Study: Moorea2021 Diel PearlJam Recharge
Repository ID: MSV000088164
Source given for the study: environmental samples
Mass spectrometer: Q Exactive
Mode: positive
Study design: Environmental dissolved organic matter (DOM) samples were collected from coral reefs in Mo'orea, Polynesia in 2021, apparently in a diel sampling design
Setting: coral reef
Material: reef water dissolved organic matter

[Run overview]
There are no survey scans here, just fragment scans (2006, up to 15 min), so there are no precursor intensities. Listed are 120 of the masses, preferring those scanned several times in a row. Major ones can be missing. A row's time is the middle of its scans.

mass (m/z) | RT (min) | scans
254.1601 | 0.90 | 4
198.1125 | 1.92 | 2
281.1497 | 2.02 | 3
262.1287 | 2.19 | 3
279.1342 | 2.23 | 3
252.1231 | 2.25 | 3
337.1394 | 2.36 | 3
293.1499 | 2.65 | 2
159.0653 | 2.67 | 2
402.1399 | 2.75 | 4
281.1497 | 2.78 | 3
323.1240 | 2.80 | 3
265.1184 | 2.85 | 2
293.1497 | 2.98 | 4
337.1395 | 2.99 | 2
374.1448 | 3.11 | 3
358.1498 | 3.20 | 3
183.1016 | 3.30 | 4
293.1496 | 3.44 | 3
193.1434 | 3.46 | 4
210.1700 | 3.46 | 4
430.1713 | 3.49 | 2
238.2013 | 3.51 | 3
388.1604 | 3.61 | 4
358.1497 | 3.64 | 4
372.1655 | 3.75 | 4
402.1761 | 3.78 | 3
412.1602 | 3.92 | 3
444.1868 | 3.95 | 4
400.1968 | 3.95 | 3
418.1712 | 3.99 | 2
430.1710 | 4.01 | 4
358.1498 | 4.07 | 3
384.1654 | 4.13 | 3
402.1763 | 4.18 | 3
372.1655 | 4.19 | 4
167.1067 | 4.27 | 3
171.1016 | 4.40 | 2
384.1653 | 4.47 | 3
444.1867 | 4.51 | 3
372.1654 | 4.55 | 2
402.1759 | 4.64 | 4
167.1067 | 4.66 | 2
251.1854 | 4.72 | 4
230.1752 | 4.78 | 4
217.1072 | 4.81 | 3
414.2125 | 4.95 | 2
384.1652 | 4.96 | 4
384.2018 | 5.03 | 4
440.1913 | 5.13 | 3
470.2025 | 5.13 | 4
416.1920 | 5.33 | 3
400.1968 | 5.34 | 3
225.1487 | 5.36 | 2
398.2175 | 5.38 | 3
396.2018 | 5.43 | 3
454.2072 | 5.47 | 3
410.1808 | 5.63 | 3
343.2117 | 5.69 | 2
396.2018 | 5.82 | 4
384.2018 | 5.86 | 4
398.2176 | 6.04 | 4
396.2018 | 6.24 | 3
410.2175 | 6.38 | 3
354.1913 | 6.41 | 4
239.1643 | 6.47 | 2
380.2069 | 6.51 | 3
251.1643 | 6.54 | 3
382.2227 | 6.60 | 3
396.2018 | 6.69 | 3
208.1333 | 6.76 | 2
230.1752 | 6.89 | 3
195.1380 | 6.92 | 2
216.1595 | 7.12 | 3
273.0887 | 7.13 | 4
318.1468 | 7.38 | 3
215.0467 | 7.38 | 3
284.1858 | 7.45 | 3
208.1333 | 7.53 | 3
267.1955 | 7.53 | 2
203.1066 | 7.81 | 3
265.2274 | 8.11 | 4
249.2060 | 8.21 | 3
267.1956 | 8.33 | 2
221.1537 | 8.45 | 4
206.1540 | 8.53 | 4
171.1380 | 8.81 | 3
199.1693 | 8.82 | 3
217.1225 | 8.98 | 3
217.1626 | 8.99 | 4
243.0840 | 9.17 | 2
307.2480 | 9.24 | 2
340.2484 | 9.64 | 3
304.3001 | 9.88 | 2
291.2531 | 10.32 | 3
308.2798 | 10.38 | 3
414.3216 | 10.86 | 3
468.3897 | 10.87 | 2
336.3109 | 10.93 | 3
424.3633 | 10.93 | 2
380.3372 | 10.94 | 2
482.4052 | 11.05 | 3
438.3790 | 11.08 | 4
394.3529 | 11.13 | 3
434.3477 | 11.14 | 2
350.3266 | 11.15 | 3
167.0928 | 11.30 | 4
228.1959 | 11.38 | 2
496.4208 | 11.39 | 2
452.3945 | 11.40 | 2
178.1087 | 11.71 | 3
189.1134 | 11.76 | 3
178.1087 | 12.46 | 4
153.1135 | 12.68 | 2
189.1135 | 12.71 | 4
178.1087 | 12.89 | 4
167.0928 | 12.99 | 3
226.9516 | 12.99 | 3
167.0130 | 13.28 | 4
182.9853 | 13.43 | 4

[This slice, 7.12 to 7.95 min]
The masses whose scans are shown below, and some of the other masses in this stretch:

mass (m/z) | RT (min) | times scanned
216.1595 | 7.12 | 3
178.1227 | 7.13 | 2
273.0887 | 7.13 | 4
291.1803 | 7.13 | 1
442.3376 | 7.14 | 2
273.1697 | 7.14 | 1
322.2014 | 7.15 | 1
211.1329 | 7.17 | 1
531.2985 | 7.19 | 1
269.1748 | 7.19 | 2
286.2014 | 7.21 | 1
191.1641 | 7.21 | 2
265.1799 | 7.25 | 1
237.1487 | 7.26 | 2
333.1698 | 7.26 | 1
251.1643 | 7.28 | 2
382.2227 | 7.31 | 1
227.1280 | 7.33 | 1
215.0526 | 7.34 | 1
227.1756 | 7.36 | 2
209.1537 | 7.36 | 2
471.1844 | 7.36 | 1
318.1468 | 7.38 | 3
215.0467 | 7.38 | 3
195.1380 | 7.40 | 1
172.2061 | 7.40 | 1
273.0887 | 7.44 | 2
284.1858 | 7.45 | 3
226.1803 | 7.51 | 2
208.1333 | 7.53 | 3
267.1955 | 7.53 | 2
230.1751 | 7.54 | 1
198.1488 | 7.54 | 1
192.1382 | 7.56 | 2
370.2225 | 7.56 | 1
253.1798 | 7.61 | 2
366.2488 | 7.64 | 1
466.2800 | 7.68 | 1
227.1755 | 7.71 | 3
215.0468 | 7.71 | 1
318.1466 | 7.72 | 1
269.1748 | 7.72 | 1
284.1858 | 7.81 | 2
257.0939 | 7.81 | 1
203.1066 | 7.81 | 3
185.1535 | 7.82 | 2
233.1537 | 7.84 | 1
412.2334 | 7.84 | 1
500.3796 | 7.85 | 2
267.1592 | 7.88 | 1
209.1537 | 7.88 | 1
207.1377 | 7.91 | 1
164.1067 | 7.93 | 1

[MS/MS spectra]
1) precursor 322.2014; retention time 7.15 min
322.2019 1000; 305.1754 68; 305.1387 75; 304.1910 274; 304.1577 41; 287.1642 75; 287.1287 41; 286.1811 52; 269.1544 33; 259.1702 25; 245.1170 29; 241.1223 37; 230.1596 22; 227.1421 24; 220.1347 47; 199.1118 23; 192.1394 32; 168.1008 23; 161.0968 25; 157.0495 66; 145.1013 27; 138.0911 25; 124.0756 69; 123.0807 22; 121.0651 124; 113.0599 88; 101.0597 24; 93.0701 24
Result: Composition C18H28NO4+; not identified further.
Peak assignments:
- 93.0701: C7H9+
- 101.0597: C5H9O2+
- 113.0599: C6H9O2+
- 121.0651: C8H9O+
- 123.0807: C8H11O+ (C10H17NO3 lost)
- 124.0756: C7H10NO+ (C11H18O3 lost)
- 138.0911: C8H12NO+ (C10H16O3 lost)
- 145.1013: C11H13+ (C7H15NO4 lost)
- 157.0495: C7H9O4+ (C11H19N lost)
- 161.0968: C11H13O+ (C7H15NO3 lost)
- 192.1394: C12H18NO+ (C6H10O3 lost)
- 241.1223: C16H17O2+
- 245.1170: C15H17O3+
- 259.1702: C17H23O2+ (CH5NO2 lost)
- 269.1544: C18H21O2+ (2 H2O + NH3 lost)
- 286.1811: C18H24NO2+ (2 H2O lost)
- 287.1642: C18H23O3+ (H2O + NH3 lost)
- 304.1910: C18H26NO3+ (H2O lost)
- 305.1754: C18H25O4+ (NH3 lost)
- 322.2019: precursor

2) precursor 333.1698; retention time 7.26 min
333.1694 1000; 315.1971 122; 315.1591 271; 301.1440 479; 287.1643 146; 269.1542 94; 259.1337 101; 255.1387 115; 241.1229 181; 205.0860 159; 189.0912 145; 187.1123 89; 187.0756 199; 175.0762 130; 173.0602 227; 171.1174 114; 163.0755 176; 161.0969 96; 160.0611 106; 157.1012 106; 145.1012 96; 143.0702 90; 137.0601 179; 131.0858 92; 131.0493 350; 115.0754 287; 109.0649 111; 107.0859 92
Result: Composition C19H25O5+; not identified further.
Peak assignments:
- 107.0859: C8H11+
- 109.0649: C7H9O+
- 115.0754: C6H11O2+
- 131.0493: C9H7O+
- 131.0858: C10H11+
- 137.0601: C8H9O2+ (C11H16O3 lost)
- 143.0702: C7H11O3+ (C12H14O2 lost)
- 145.1012: C11H13+ (C8H12O5 lost)
- 157.1012: C12H13+ (C7H12O5 lost)
- 161.0969: C11H13O+ (C8H12O4 lost)
- 163.0755: C10H11O2+ (C9H14O3 lost)
- 171.1174: C13H15+ (C6H10O5 lost)
- 173.0602: C11H9O2+ (C8H16O3 lost)
- 175.0762: C11H11O2+ (C8H14O3 lost)
- 187.0756: C12H11O2+ (C7H14O3 lost)
- 187.1123: C13H15O+ (C6H10O4 lost)
- 189.0912: C12H13O2+ (C7H12O3 lost)
- 205.0860: C12H13O3+ (C7H12O2 lost)
- 241.1229: C16H17O2+ (C3H8O3 lost)
- 255.1387: C17H19O2+ (C2H6O3 lost)
- 259.1337: C16H19O3+ (C3H6O2 lost)
- 269.1542: C18H21O2+ (CH2O2 + H2O lost)
- 287.1643: C18H23O3+ (CH2O2 lost)
- 301.1440: C18H21O4+ (CH4O lost)
- 315.1591: C19H23O4+ (H2O lost)
- 333.1694: precursor

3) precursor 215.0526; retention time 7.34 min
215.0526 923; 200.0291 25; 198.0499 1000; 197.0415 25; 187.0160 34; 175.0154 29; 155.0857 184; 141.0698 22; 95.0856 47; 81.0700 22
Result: Best ion formula, uncertain: C13H11OS+.
Candidates for C13H10OS [M+H]+, with the chance of each:
- 0.22 9H-thioxanthene 10-oxide, O=S1c2ccccc2Cc2ccccc21
- 0.04 1-methyldibenzothiophene 5-oxide, Cc1cccc2c1-c1ccccc1S2=O
- 0.74 not listed
Peak assignments:
- 155.0857: C12H11+ (COS lost)
- 198.0499: C13H10S+•
- 215.0526: precursor

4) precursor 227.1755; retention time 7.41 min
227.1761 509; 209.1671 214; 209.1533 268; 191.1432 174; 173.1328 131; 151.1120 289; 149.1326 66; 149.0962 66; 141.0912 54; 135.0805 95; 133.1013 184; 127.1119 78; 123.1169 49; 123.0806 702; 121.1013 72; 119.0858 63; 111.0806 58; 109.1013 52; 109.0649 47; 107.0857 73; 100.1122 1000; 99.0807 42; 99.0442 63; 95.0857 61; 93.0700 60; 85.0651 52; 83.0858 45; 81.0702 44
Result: Composition C12H23N2O2+; not identified further.
Peak assignments:
- 81.0702: C6H9+ (C6H14N2O2 lost)
- 83.0858: C6H11+ (C6H12N2O2 lost)
- 85.0651: C5H9O+ (C7H14N2O lost)
- 93.0700: C7H9+ (C5H14N2O2 lost)
- 95.0857: C7H11+ (C5H12N2O2 lost)
- 99.0442: C5H7O2+ (C7H16N2 lost)
- 99.0807: C6H11O+ (C6H12N2O lost)
- 100.1122: C6H14N+ (C6H9NO2 lost)
- 107.0857: C8H11+ (C4H12N2O2 lost)
- 109.0649: C7H9O+ (C5H14N2O lost)
- 109.1013: C8H13+ (C4H10N2O2 lost)
- 111.0806: C7H11O+ (C5H12N2O lost)
- 119.0858: C9H11+
- 121.1013: C9H13+ (C3H10N2O2 lost)
- 123.0806: C8H11O+ (C4H12N2O lost)
- 123.1169: C9H15+ (C3H8N2O2 lost)
- 127.1119: C8H15O+ (C4H8N2O lost)
- 133.1013: C10H13+
- 135.0805: C9H11O+
- 141.0912: C8H13O2+ (C4H10N2 lost)
- 149.0962: C10H13O+
- 149.1326: C11H17+ (CH6N2O2 lost)
- 151.1120: C10H15O+ (C2H8N2O lost)
- 227.1761: precursor

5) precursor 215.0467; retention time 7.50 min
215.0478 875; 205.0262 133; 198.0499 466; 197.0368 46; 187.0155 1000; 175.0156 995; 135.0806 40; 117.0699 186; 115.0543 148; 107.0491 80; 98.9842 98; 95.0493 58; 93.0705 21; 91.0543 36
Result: Ion C9H12O4P+, likely [M+H]+ of C9H11O4P; structure open.
Peak assignments:
- 95.0493: C6H7O+ (C3H5O3P lost)
- 98.9842: H4O4P+ (C9H8 lost)
- 107.0491: C7H7O+ (C2H5O3P lost)
- 115.0543: C9H7+
- 117.0699: C9H9+ (H3PO4 lost)
- 135.0806: C9H11O+ (HPO3 lost)
- 175.0156: C6H8O4P+ (C3H4 lost)
- 187.0155: C7H8O4P+ (C2H4 lost)
- 197.0368: C9H10O3P+ (H2O lost)
- 215.0478: precursor

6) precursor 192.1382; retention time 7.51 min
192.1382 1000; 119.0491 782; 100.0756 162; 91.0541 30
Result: C12H17NO, seen as [M+H]+; assigned to DEET, CCN(CC)C(=O)c1cccc(C)c1. Likely class: Benzene and substituted derivatives.
Candidates for C12H17NO [M+H]+, with the chance of each:
- 0.94 DEET, CCN(CC)C(=O)c1cccc(C)c1
- 0.06 not listed
Peak assignments:
- 100.0756: C5H10NO+ (C7H8 lost)
- 119.0491: C8H7O+ (C4H11N lost)
- 192.1382: precursor

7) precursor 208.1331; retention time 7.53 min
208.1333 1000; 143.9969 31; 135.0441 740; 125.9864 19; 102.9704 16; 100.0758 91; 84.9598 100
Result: Composition C12H18NO2+; not identified further. Likely class: Benzene and substituted derivatives.
Peak assignments:
- 100.0758: C5H10NO+ (C7H8O lost)
- 135.0441: C8H7O2+ (C4H11N lost)
- 208.1333: precursor

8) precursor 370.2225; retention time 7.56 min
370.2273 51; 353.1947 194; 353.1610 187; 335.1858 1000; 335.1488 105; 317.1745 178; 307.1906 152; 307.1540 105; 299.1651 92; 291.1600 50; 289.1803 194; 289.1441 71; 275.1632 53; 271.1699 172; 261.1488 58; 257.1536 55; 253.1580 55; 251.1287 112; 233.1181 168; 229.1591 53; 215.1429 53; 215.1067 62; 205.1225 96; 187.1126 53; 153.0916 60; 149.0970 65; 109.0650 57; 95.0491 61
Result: Ion C19H32NO6+, likely [M+NH4]+ of C19H28O6; structure open.
Peak assignments:
- 95.0491: C6H7O+
- 109.0650: C7H9O+
- 149.0970: C10H13O+
- 153.0916: C9H13O2+
- 187.1126: C13H15O+
- 205.1225: C13H17O2+ (C6H15NO4 lost)
- 229.1591: C16H21O+
- 251.1287: C14H19O4+ (C5H13NO2 lost)
- 253.1580: C18H21O+
- 257.1536: C17H21O2+
- 261.1488: C16H21O3+
- 271.1699: C18H23O2+
- 289.1441: C17H21O4+
- 289.1803: C18H25O3+
- 291.1600: C17H23O4+
- 299.1651: C19H23O3+
- 307.1540: C17H23O5+
- 307.1906: C18H27O4+ (CH5NO2 lost)
- 317.1745: C19H25O4+ (2 H2O + NH3 lost)
- 335.1858: C19H27O5+ (H2O + NH3 lost)

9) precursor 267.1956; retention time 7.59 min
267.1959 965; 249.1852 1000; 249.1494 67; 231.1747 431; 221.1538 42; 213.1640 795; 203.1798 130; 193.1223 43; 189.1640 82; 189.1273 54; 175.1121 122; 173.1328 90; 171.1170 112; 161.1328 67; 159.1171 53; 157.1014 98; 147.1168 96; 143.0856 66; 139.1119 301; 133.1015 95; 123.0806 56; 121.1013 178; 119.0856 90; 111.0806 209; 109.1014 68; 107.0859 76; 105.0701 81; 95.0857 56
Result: Ion C16H27O3+, likely [M+H]+ of C16H26O3; structure open.
Peak assignments:
- 95.0857: C7H11+ (C9H16O3 lost)
- 105.0701: C8H9+ (C8H18O3 lost)
- 107.0859: C8H11+ (C8H16O3 lost)
- 109.1014: C8H13+ (C8H14O3 lost)
- 111.0806: C7H11O+ (C9H16O2 lost)
- 119.0856: C9H11+ (C7H16O3 lost)
- 121.1013: C9H13+ (C7H14O3 lost)
- 123.0806: C8H11O+ (C8H16O2 lost)
- 133.1015: C10H13+ (C6H14O3 lost)
- 139.1119: C9H15O+ (C7H12O2 lost)
- 143.0856: C11H11+
- 147.1168: C11H15+ (C5H12O3 lost)
- 161.1328: C12H17+ (C4H10O3 lost)
- 171.1170: C13H15+
- 173.1328: C13H17+
- 189.1273: C13H17O+
- 189.1640: C14H21+ (C2H6O3 lost)
- 193.1223: C12H17O2+ (C4H10O lost)
- 203.1798: C15H23+ (CH2O2 + H2O lost)
- 213.1640: C16H21+ (3 H2O lost)
- 221.1538: C14H21O2+ (C2H6O lost)
- 231.1747: C16H23O+ (2 H2O lost)
- 249.1852: C16H25O2+ (H2O lost)
- 267.1959: precursor

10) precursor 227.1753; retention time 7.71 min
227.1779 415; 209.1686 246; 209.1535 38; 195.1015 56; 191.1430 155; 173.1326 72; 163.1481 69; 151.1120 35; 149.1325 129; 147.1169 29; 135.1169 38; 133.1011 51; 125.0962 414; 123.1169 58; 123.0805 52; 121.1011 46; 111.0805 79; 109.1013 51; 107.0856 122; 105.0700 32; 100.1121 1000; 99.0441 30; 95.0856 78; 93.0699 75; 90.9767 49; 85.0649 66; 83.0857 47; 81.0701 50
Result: Composition C12H23N2O2+; not identified further.
Peak assignments:
- 81.0701: C6H9+ (C6H14N2O2 lost)
- 83.0857: C6H11+ (C6H12N2O2 lost)
- 85.0649: C5H9O+ (C7H14N2O lost)
- 93.0699: C7H9+ (C5H14N2O2 lost)
- 95.0856: C7H11+ (C5H12N2O2 lost)
- 100.1121: C6H14N+ (C6H9NO2 lost)
- 107.0856: C8H11+ (C4H12N2O2 lost)
- 109.1013: C8H13+ (C4H10N2O2 lost)
- 111.0805: C7H11O+ (C5H12N2O lost)
- 121.1011: C9H13+ (C3H10N2O2 lost)
- 123.0805: C8H11O+ (C4H12N2O lost)
- 123.1169: C9H15+ (C3H8N2O2 lost)
- 125.0962: C8H13O+ (C4H10N2O lost)
- 133.1011: C10H13+
- 149.1325: C11H17+ (CH6N2O2 lost)
- 227.1779: precursor

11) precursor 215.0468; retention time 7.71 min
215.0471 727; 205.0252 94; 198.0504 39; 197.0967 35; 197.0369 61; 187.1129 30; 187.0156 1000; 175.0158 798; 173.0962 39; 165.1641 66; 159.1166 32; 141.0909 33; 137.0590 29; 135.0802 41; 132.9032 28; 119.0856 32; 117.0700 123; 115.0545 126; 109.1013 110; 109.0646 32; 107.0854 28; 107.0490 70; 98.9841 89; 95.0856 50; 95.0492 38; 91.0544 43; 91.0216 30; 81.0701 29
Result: Composition C9H12O4P+; not identified further.
Peak assignments:
- 91.0544: C7H7+ (C2H5O4P lost)
- 95.0856: C7H11+ (C2HO4P lost)
- 98.9841: H4O4P+ (C9H8 lost)
- 107.0490: C7H7O+ (C2H5O3P lost)
- 115.0545: C9H7+
- 117.0700: C9H9+ (H3PO4 lost)
- 135.0802: C9H11O+ (HPO3 lost)
- 175.0158: C6H8O4P+ (C3H4 lost)
- 187.0156: C7H8O4P+ (C2H4 lost)
- 197.0369: C9H10O3P+ (H2O lost)
- 215.0471: precursor

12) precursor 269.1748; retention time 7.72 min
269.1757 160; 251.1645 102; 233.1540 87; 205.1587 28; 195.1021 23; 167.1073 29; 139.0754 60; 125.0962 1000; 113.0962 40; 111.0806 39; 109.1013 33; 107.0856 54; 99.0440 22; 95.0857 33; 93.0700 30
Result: Ion C15H25O4+, likely [M+H]+ of C15H24O4; structure open.
Peak assignments:
- 107.0856: C8H11+ (C7H14O4 lost)
- 125.0962: C8H13O+ (C7H12O3 lost)
- 139.0754: C8H11O2+ (C7H14O2 lost)
- 233.1540: C15H21O2+ (2 H2O lost)
- 251.1645: C15H23O3+ (H2O lost)
- 269.1757: precursor

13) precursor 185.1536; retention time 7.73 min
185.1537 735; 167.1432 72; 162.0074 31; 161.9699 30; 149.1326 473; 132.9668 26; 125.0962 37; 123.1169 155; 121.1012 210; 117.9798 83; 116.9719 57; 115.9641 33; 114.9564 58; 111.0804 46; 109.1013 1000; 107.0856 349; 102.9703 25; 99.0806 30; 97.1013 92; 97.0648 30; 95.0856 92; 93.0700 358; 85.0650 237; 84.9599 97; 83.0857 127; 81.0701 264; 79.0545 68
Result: Ion C11H21O2+, likely [M+H]+ of C11H20O2; structure open.
Peak assignments:
- 79.0545: C6H7+
- 81.0701: C6H9+ (C5H12O2 lost)
- 83.0857: C6H11+ (C5H10O2 lost)
- 85.0650: C5H9O+ (C6H12O lost)
- 93.0700: C7H9+
- 95.0856: C7H11+ (C4H10O2 lost)
- 97.1013: C7H13+ (C4H8O2 lost)
- 107.0856: C8H11+
- 109.1013: C8H13+ (C3H8O2 lost)
- 111.0804: C7H11O+ (C4H10O lost)
- 121.1012: C9H13+
- 123.1169: C9H15+ (C2H6O2 lost)
- 149.1326: C11H17+ (2 H2O lost)
- 167.1432: C11H19O+ (H2O lost)
- 185.1537: precursor

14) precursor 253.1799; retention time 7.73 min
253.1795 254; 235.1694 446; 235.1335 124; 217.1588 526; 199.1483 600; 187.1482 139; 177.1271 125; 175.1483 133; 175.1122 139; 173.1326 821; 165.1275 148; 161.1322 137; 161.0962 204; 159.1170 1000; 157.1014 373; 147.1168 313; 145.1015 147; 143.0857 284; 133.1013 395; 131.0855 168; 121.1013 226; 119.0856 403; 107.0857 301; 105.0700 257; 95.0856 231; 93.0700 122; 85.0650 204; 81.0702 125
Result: Ion C15H25O3+, likely [M+H]+ of C15H24O3; structure open.
Peak assignments:
- 81.0702: C6H9+ (C9H16O3 lost)
- 85.0650: C5H9O+ (C10H16O2 lost)
- 93.0700: C7H9+ (C8H16O3 lost)
- 95.0856: C7H11+ (C8H14O3 lost)
- 105.0700: C8H9+ (C7H16O3 lost)
- 107.0857: C8H11+ (C7H14O3 lost)
- 119.0856: C9H11+ (C6H14O3 lost)
- 121.1013: C9H13+ (C6H12O3 lost)
- 131.0855: C10H11+
- 133.1013: C10H13+ (C5H12O3 lost)
- 147.1168: C11H15+ (C4H10O3 lost)
- 157.1014: C12H13+
- 159.1170: C12H15+
- 161.1322: C12H17+ (C3H8O3 lost)
- 165.1275: C11H17O+ (C4H8O2 lost)
- 173.1326: C13H17+
- 175.1122: C12H15O+
- 175.1483: C13H19+ (C2H6O3 lost)
- 177.1271: C12H17O+ (C3H8O2 lost)
- 187.1482: C14H19+
- 199.1483: C15H19+ (3 H2O lost)
- 217.1588: C15H21O+ (2 H2O lost)
- 235.1694: C15H23O2+ (H2O lost)
- 253.1795: precursor

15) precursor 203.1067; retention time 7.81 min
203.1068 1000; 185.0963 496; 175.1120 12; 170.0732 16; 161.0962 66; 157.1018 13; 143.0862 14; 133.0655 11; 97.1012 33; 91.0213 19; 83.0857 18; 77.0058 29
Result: Composition C13H15O2+; not identified further.
Peak assignments:
- 161.0962: C11H13O+ (C2H2O lost)
- 185.0963: C13H13O+ (H2O lost)
- 203.1068: precursor

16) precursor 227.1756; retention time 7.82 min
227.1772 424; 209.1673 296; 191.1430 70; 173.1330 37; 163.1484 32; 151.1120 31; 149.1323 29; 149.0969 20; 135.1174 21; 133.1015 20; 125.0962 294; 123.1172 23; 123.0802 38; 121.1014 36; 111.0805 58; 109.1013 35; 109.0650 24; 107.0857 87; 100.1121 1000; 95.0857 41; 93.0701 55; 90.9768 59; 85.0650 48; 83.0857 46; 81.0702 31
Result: Composition C12H23N2O2+; not identified further.
Peak assignments:
- 83.0857: C6H11+ (C6H12N2O2 lost)
- 85.0650: C5H9O+ (C7H14N2O lost)
- 93.0701: C7H9+ (C5H14N2O2 lost)
- 95.0857: C7H11+ (C5H12N2O2 lost)
- 100.1121: C6H14N+ (C6H9NO2 lost)
- 107.0857: C8H11+ (C4H12N2O2 lost)
- 111.0805: C7H11O+ (C5H12N2O lost)
- 125.0962: C8H13O+ (C4H10N2O lost)
- 227.1772: precursor

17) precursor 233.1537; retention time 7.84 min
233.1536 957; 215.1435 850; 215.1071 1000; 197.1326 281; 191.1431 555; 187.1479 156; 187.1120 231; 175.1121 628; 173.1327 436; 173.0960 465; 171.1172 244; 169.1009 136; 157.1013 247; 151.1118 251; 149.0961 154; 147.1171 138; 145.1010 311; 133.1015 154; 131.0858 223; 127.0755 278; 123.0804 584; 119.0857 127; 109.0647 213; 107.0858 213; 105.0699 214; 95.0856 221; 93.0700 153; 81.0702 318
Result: Composition C15H21O2+; not identified further.
Peak assignments:
- 81.0702: C6H9+ (C9H12O2 lost)
- 93.0700: C7H9+ (C8H12O2 lost)
- 95.0856: C7H11+ (C8H10O2 lost)
- 105.0699: C8H9+ (C7H12O2 lost)
- 107.0858: C8H11+ (C7H10O2 lost)
- 109.0647: C7H9O+ (C8H12O lost)
- 119.0857: C9H11+ (C6H10O2 lost)
- 123.0804: C8H11O+ (C7H10O lost)
- 127.0755: C7H11O2+ (C8H10 lost)
- 131.0858: C10H11+ (C5H10O2 lost)
- 133.1015: C10H13+ (C5H8O2 lost)
- 145.1010: C11H13+ (C4H8O2 lost)
- 147.1171: C11H15+ (C4H6O2 lost)
- 149.0961: C10H13O+ (C5H8O lost)
- 151.1118: C10H15O+ (C5H6O lost)
- 157.1013: C12H13+ (C3H8O2 lost)
- 169.1009: C13H13+
- 171.1172: C13H15+ (C2H6O2 lost)
- 173.0960: C12H13O+ (C3H8O lost)
- 173.1327: C13H17+ (C2H4O2 lost)
- 175.1121: C12H15O+ (C3H6O lost)
- 187.1120: C13H15O+ (C2H6O lost)
- 187.1479: C14H19+ (CH2O2 lost)
- 191.1431: C13H19O+ (C2H2O lost)
- 197.1326: C15H17+ (2 H2O lost)
- 215.1435: C15H19O+ (H2O lost)
- 233.1536: precursor

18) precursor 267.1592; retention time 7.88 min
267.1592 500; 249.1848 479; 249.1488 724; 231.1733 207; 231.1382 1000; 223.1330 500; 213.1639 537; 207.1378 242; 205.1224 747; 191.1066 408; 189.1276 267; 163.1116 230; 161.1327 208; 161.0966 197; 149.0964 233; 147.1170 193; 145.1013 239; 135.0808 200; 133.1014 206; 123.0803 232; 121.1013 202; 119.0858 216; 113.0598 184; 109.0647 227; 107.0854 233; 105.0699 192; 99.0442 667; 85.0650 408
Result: Composition C15H23O4+; not identified further.
Peak assignments:
- 85.0650: C5H9O+ (C10H14O3 lost)
- 99.0442: C5H7O2+ (C10H16O2 lost)
- 105.0699: C8H9+ (C7H14O4 lost)
- 107.0854: C8H11+ (C7H12O4 lost)
- 109.0647: C7H9O+ (C8H14O3 lost)
- 113.0598: C6H9O2+ (C9H14O2 lost)
- 119.0858: C9H11+ (C6H12O4 lost)
- 121.1013: C9H13+ (C6H10O4 lost)
- 123.0803: C8H11O+ (C7H12O3 lost)
- 133.1014: C10H13+ (C5H10O4 lost)
- 135.0808: C9H11O+ (C6H12O3 lost)
- 145.1013: C11H13+ (C4H10O4 lost)
- 147.1170: C11H15+ (C4H8O4 lost)
- 149.0964: C10H13O+ (C5H10O3 lost)
- 161.0966: C11H13O+ (C4H10O3 lost)
- 161.1327: C12H17+ (C3H6O4 lost)
- 163.1116: C11H15O+ (C4H8O3 lost)
- 189.1276: C13H17O+ (C2H6O3 lost)
- 191.1066: C12H15O2+ (C3H8O2 lost)
- 205.1224: C13H17O2+ (C2H6O2 lost)
- 207.1378: C13H19O2+ (C2H4O2 lost)
- 223.1330: C13H19O3+ (C2H4O lost)
- 231.1382: C15H19O2+ (2 H2O lost)
- 249.1488: C15H21O3+ (H2O lost)
- 267.1592: precursor

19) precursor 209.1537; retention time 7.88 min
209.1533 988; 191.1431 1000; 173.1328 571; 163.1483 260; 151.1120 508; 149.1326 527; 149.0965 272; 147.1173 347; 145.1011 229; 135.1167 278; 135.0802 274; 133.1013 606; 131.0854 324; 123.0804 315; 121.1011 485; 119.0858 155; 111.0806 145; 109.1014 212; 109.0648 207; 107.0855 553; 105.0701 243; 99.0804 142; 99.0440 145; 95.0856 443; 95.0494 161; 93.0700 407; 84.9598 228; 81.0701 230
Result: Composition C13H21O2+; not identified further.
Peak assignments:
- 81.0701: C6H9+ (C7H12O2 lost)
- 93.0700: C7H9+ (C6H12O2 lost)
- 95.0494: C6H7O+ (C7H14O lost)
- 95.0856: C7H11+ (C6H10O2 lost)
- 99.0440: C5H7O2+ (C8H14 lost)
- 99.0804: C6H11O+ (C7H10O lost)
- 105.0701: C8H9+ (C5H12O2 lost)
- 107.0855: C8H11+ (C5H10O2 lost)
- 109.0648: C7H9O+ (C6H12O lost)
- 109.1014: C8H13+ (C5H8O2 lost)
- 111.0806: C7H11O+ (C6H10O lost)
- 119.0858: C9H11+ (C4H10O2 lost)
- 121.1011: C9H13+ (C4H8O2 lost)
- 123.0804: C8H11O+ (C5H10O lost)
- 131.0854: C10H11+
- 133.1013: C10H13+ (C3H8O2 lost)
- 135.0802: C9H11O+ (C4H10O lost)
- 135.1167: C10H15+ (C3H6O2 lost)
- 145.1011: C11H13+
- 147.1173: C11H15+ (C2H6O2 lost)
- 149.0965: C10H13O+ (C3H8O lost)
- 149.1326: C11H17+ (C2H4O2 lost)
- 151.1120: C10H15O+ (C3H6O lost)
- 163.1483: C12H19+ (CH2O2 lost)
- 173.1328: C13H17+ (2 H2O lost)
- 191.1431: C13H19O+ (H2O lost)
- 209.1533: precursor

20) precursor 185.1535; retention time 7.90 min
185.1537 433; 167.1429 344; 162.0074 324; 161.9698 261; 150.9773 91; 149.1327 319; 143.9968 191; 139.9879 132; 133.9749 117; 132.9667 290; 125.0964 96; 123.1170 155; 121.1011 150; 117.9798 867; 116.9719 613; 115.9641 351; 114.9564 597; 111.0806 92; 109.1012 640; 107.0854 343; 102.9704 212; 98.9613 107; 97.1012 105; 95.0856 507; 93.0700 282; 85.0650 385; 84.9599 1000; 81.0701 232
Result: Ion C11H21O2+, likely [M+H]+ of C11H20O2; structure open. Much of the strong signal is not assigned to this ion.

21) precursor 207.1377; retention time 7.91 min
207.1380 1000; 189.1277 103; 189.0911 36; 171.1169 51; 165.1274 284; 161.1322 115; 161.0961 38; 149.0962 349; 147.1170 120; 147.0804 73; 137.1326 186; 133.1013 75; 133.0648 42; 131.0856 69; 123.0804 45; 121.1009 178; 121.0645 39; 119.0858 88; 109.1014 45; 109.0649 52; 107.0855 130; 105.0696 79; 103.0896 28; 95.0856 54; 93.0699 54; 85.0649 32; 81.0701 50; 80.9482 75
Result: Composition C13H19O2+; not identified further.
Peak assignments:
- 81.0701: C6H9+ (C7H10O2 lost)
- 85.0649: C5H9O+ (C8H10O lost)
- 93.0699: C7H9+ (C6H10O2 lost)
- 95.0856: C7H11+ (C6H8O2 lost)
- 105.0696: C8H9+ (C5H10O2 lost)
- 107.0855: C8H11+ (C5H8O2 lost)
- 109.0649: C7H9O+ (C6H10O lost)
- 109.1014: C8H13+ (C5H6O2 lost)
- 119.0858: C9H11+ (C4H8O2 lost)
- 121.0645: C8H9O+ (C5H10O lost)
- 121.1009: C9H13+ (C4H6O2 lost)
- 123.0804: C8H11O+ (C5H8O lost)
- 131.0856: C10H11+ (C3H8O2 lost)
- 133.0648: C9H9O+ (C4H10O lost)
- 133.1013: C10H13+ (C3H6O2 lost)
- 137.1326: C10H17+ (C3H2O2 lost)
- 147.0804: C10H11O+ (C3H8O lost)
- 147.1170: C11H15+ (C2H4O2 lost)
- 149.0962: C10H13O+ (C3H6O lost)
- 161.0961: C11H13O+ (C2H6O lost)
- 161.1322: C12H17+ (CH2O2 lost)
- 165.1274: C11H17O+ (C2H2O lost)
- 171.1169: C13H15+ (2 H2O lost)
- 189.1277: C13H17O+ (H2O lost)
- 207.1380: precursor

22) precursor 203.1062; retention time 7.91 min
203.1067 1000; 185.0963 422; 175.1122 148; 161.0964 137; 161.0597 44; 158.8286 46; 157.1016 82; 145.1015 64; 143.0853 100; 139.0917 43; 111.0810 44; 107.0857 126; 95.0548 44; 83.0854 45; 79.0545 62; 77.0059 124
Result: Best ion formula, uncertain: C13H15O2+.
Peak assignments:
- 79.0545: C6H7+ (C7H8O2 lost)
- 83.0854: C6H11+ (C7H4O2 lost)
- 107.0857: C8H11+ (C5H4O2 lost)
- 111.0810: C7H11O+ (C6H4O lost)
- 143.0853: C11H11+ (C2H4O2 lost)
- 145.1015: C11H13+ (C2H2O2 lost)
- 157.1016: C12H13+ (CH2O2 lost)
- 161.0597: C10H9O2+ (C3H6 lost)
- 161.0964: C11H13O+ (C2H2O lost)
- 175.1122: C12H15O+ (CO lost)
- 185.0963: C13H13O+ (H2O lost)
- 203.1067: precursor

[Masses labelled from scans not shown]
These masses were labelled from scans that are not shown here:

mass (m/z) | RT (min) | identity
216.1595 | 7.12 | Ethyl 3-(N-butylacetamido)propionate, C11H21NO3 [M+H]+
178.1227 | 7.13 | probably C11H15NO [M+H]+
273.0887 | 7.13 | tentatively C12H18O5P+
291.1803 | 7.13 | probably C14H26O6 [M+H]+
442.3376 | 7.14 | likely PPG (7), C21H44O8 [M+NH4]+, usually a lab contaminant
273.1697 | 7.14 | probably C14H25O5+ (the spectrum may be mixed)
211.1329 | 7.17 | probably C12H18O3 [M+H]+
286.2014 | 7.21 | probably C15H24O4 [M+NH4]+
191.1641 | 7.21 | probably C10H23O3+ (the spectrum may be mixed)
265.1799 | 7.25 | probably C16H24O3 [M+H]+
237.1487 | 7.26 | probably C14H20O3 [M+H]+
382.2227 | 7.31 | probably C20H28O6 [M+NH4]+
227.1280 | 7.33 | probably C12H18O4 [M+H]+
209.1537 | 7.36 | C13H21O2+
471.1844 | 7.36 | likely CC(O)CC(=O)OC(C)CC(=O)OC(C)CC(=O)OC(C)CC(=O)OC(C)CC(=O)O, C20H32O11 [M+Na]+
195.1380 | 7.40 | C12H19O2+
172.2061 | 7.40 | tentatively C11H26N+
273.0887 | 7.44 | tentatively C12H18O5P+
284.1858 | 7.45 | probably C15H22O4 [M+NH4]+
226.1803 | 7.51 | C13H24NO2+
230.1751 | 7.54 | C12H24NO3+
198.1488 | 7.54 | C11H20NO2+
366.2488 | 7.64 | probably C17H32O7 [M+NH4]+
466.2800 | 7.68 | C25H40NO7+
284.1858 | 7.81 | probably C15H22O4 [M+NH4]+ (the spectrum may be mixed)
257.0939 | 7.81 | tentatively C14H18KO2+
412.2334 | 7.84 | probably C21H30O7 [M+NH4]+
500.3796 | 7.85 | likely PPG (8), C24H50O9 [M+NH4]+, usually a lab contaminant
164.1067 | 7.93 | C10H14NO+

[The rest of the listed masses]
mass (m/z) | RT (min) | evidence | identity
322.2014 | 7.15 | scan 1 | C18H28NO4+
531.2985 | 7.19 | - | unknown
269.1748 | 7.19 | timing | probably [M+H]+ of the molecule that gives 286.2014 (C15H24O4)
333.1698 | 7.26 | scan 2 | C19H25O5+
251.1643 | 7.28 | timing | probably [M+H-H2O]+ of the molecule that gives 286.2014 (C15H24O4)
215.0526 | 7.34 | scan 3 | tentatively C13H11OS+
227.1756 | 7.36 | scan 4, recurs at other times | C12H23N2O2+ (perhaps background, or a peak's tail)
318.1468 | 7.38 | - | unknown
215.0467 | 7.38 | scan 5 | probably C9H11O4P [M+H]+
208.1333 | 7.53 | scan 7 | C12H18NO2+
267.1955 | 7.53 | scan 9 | probably C16H26O3 [M+H]+
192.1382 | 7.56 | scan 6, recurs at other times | DEET, C12H17NO [M+H]+ (perhaps background, or a peak's tail)
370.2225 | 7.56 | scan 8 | probably C19H28O6 [M+NH4]+
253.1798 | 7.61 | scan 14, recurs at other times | probably C15H24O3 [M+H]+ (perhaps background, or a peak's tail)
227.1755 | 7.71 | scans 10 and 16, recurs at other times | C12H23N2O2+ (perhaps background, or a peak's tail)
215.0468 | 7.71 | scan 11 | C9H12O4P+
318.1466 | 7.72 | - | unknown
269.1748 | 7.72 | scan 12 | probably C15H24O4 [M+H]+
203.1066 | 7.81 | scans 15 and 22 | C13H15O2+
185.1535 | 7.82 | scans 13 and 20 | probably C11H20O2 [M+H]+
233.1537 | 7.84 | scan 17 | C15H21O2+
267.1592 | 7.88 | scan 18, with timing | probably [M+H]+ of the molecule that gives 284.1858 (C15H22O4)
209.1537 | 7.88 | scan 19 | C13H21O2+
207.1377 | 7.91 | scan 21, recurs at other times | C13H19O2+ (perhaps background, or a peak's tail)

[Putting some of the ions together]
- At 7.21 min, 3 masses probably come from one molecule, C15H24O4: 286.2014 [M+NH4]+, 269.1748 [M+H]+ and 251.1643 [M+H-H2O]+.
- At 7.81 min, 2 masses probably come from one molecule, C15H22O4: 284.1858 [M+NH4]+ and 267.1592 [M+H]+.